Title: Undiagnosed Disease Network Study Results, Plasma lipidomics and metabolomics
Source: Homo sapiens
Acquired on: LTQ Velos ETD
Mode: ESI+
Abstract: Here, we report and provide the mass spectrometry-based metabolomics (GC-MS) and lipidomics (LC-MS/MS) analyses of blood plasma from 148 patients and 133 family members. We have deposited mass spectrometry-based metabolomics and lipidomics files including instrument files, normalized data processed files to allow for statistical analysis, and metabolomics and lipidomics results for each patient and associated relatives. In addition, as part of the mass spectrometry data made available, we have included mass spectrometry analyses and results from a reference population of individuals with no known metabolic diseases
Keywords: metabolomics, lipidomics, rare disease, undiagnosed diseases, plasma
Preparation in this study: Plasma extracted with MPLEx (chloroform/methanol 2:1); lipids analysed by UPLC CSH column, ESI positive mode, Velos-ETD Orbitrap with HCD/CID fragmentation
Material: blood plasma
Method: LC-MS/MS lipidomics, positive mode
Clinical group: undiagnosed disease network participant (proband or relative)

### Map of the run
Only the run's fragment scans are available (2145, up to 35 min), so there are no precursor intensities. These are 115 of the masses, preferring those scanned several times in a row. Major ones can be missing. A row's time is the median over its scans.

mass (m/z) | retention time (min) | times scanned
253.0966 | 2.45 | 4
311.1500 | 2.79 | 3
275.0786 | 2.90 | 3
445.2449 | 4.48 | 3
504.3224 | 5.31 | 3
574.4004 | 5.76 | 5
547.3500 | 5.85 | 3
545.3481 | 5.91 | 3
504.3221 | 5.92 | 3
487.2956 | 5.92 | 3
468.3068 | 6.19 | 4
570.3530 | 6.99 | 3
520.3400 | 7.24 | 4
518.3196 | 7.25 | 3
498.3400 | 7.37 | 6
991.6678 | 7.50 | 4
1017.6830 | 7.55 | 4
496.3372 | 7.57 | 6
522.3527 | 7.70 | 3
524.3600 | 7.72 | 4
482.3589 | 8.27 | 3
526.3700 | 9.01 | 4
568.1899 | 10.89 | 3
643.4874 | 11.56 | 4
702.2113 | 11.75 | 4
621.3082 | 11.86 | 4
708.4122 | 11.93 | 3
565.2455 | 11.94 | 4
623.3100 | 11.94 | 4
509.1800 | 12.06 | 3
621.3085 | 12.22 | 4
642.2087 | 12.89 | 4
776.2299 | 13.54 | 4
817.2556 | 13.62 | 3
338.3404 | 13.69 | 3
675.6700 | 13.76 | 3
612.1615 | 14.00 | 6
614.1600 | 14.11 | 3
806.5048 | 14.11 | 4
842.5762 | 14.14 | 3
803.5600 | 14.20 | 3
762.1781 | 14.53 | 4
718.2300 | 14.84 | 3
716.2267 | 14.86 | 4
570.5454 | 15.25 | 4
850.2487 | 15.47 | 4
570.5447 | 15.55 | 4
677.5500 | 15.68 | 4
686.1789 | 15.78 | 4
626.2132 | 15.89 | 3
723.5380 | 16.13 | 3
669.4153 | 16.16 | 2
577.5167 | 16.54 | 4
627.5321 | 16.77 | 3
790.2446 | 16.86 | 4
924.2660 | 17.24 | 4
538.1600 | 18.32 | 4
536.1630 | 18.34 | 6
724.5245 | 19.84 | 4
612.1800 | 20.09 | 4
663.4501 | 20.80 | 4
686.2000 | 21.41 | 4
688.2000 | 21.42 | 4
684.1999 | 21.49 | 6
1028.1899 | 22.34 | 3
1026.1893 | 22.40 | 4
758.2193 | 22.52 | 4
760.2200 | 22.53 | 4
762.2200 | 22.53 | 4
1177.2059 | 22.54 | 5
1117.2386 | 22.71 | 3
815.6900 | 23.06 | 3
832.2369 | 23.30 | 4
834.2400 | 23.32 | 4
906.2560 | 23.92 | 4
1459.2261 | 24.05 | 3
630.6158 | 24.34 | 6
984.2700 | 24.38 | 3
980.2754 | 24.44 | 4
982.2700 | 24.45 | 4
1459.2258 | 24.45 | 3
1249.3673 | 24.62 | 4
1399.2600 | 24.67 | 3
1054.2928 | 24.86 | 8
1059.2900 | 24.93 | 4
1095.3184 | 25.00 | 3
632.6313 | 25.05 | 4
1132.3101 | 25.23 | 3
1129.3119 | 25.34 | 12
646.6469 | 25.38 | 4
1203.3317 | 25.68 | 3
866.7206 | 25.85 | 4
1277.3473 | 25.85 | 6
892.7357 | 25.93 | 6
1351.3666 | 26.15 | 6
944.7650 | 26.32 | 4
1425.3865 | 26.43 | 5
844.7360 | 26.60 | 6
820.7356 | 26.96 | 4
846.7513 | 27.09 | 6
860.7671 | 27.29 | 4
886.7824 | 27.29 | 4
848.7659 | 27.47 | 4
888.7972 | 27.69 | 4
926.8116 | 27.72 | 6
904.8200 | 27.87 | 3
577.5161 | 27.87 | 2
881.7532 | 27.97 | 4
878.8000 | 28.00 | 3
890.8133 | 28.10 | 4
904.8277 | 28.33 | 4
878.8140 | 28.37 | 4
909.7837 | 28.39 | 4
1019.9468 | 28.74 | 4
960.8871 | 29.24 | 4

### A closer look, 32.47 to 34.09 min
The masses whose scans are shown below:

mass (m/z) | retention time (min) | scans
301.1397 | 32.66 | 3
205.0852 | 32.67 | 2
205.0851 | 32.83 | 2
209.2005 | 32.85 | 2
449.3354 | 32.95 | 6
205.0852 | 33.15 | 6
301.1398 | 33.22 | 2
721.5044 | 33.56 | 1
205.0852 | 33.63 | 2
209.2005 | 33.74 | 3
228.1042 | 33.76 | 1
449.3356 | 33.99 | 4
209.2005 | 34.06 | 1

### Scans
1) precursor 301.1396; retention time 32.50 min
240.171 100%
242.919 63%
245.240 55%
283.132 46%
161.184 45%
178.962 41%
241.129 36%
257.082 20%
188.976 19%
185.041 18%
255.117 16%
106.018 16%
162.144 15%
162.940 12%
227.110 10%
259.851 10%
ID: Tentative composition C16H22NaO4+. A better scan would help confirm this.

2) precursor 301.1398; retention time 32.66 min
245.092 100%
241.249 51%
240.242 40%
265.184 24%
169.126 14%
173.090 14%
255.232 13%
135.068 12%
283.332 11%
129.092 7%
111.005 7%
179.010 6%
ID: Tentative composition C16H22NaO4+. A better scan would help confirm this.

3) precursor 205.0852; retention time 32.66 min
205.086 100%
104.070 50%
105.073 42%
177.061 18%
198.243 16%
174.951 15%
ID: Ion formula C12H13O3+; adduct and structure open. A better scan would help confirm this.

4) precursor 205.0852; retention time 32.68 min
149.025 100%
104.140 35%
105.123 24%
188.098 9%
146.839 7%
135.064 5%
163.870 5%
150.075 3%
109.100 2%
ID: Ion formula C12H13O3+; adduct and structure open. A better scan would help confirm this.

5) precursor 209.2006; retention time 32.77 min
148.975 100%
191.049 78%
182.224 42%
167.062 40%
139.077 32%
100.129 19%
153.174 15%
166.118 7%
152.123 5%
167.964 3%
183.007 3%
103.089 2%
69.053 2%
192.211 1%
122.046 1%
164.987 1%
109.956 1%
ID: Likely siloxane background ion. A better scan would help confirm this. Estimated probability 0.90.

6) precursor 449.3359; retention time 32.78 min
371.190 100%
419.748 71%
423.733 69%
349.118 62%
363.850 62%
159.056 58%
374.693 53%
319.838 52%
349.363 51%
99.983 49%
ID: Tentative composition C26H45N2O4+. A better scan would help confirm this.

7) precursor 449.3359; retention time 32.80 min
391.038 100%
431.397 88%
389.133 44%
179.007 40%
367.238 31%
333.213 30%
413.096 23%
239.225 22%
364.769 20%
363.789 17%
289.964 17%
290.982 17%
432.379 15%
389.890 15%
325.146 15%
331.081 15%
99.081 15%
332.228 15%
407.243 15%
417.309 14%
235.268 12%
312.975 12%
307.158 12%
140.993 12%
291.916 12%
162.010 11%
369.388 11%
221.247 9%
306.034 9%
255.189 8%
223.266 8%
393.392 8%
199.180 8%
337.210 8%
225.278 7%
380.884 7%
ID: Tentative composition C26H45N2O4+. A better scan would help confirm this. Some main peaks are unassigned, so the spectrum may be mixed.

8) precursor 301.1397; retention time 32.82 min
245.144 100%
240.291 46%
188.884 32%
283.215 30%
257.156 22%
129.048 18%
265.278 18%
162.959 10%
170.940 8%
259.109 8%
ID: Tentative composition C16H22NaO4+. A better scan would help confirm this.

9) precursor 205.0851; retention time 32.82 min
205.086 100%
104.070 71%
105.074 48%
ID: Tentative composition C12H13O3+. A better scan would help confirm this.

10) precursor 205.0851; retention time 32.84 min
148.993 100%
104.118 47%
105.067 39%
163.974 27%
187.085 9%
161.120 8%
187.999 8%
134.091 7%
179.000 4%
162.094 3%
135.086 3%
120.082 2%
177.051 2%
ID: Tentative composition C12H13O3+. A better scan would help confirm this. Some main peaks are unassigned, so the spectrum may be mixed.

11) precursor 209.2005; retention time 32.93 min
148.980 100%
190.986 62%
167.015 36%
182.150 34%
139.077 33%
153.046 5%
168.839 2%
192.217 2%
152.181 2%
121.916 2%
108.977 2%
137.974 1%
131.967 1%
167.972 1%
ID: Likely siloxane background ion. A better scan would help confirm this. Estimated probability 0.82.

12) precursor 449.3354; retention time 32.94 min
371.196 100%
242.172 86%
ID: Ion formula C26H45N2O4+; adduct and structure open. A better scan would help confirm this.

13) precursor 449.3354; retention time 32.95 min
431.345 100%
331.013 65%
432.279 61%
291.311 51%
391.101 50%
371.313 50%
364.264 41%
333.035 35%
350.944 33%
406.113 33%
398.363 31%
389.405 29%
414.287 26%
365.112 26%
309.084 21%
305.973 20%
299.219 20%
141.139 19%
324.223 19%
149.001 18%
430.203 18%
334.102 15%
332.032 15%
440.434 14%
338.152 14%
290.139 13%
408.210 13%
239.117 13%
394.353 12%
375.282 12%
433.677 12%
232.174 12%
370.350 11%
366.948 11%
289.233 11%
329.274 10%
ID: Ion formula C26H45N2O4+; adduct and structure open. A better scan would help confirm this. Some main peaks are unassigned, so the spectrum may be mixed.

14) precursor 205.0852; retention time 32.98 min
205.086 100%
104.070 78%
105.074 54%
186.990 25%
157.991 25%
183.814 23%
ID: Tentative composition C12H13O3+. A better scan would help confirm this.

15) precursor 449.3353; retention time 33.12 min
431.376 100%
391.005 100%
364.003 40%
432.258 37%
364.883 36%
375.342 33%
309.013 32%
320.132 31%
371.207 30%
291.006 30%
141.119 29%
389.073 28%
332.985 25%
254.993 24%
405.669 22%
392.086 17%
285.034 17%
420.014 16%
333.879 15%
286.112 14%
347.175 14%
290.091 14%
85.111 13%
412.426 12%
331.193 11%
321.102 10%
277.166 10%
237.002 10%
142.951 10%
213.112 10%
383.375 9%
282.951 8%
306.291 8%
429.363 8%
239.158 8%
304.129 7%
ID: Tentative composition C26H45N2O4+. A better scan would help confirm this. Some main peaks are unassigned, so the spectrum may be mixed.

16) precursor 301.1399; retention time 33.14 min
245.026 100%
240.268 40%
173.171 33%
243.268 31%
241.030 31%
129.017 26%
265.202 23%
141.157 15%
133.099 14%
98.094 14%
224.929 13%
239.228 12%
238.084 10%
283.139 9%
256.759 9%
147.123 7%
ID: Tentative composition C16H22NaO4+. A better scan would help confirm this.

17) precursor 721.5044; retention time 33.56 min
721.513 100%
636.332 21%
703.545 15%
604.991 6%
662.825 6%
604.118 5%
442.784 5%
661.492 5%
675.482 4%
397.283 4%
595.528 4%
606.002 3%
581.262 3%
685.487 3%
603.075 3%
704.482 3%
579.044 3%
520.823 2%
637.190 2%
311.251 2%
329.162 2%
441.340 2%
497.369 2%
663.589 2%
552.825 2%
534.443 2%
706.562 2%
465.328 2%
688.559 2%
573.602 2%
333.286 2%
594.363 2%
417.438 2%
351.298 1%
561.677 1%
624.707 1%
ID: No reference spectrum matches. No formula scored well. Neutral losses: NH3 to 704.482, 2 H2O to 685.487.

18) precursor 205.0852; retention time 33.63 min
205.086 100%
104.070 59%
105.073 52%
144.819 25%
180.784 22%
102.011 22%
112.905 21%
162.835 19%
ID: Tentative composition C12H13O3+. A better scan would help confirm this.

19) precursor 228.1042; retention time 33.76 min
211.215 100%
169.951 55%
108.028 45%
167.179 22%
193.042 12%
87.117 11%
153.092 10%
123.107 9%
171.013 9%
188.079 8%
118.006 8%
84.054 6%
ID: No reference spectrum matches. No formula scored well. Fragments with one fitting formula: 87.117 C6H15+.

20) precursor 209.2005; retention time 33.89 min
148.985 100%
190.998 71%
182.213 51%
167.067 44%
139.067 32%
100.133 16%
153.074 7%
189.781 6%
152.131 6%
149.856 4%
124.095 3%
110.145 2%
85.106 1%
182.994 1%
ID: Likely siloxane background ion. A better scan would help confirm this. Estimated probability 0.93.

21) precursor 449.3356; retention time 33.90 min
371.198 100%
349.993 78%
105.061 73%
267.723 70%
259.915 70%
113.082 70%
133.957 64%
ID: Tentative composition C26H45N2O4+. A better scan would help confirm this.

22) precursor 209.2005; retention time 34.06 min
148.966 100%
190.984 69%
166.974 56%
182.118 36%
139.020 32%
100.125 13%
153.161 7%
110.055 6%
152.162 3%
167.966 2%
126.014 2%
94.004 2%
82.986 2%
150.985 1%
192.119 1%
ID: Likely siloxane background ion. A better scan would help confirm this. Estimated probability 0.91.

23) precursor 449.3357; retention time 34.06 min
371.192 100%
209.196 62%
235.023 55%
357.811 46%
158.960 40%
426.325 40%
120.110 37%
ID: Tentative composition C26H45N2O4+. A better scan would help confirm this.

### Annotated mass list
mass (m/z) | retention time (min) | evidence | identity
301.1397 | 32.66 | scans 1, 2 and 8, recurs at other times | tentatively C16H22NaO4+ (perhaps background, or a peak's tail)
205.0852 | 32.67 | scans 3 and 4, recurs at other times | probably C12H13O3+ (perhaps background, or a peak's tail)
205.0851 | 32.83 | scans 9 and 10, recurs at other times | tentatively C12H13O3+ (perhaps background, or a peak's tail)
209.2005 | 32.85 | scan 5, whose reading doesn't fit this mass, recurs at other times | unknown (perhaps background, or a peak's tail)
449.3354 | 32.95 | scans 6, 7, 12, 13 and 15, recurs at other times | tentatively C26H45N2O4+ (perhaps background, or a peak's tail)
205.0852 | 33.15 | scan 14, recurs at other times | tentatively C12H13O3+ (perhaps background, or a peak's tail)
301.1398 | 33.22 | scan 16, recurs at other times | tentatively C16H22NaO4+ (perhaps background, or a peak's tail)
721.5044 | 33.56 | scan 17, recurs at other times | unknown (perhaps background, or a peak's tail)
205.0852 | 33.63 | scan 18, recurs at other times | tentatively C12H13O3+ (perhaps background, or a peak's tail)
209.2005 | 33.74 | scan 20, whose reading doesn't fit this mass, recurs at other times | unknown (perhaps background, or a peak's tail)
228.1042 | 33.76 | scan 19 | unknown
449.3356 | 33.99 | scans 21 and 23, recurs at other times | tentatively C26H45N2O4+ (perhaps background, or a peak's tail)
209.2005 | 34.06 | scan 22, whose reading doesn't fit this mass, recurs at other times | unknown (perhaps background, or a peak's tail)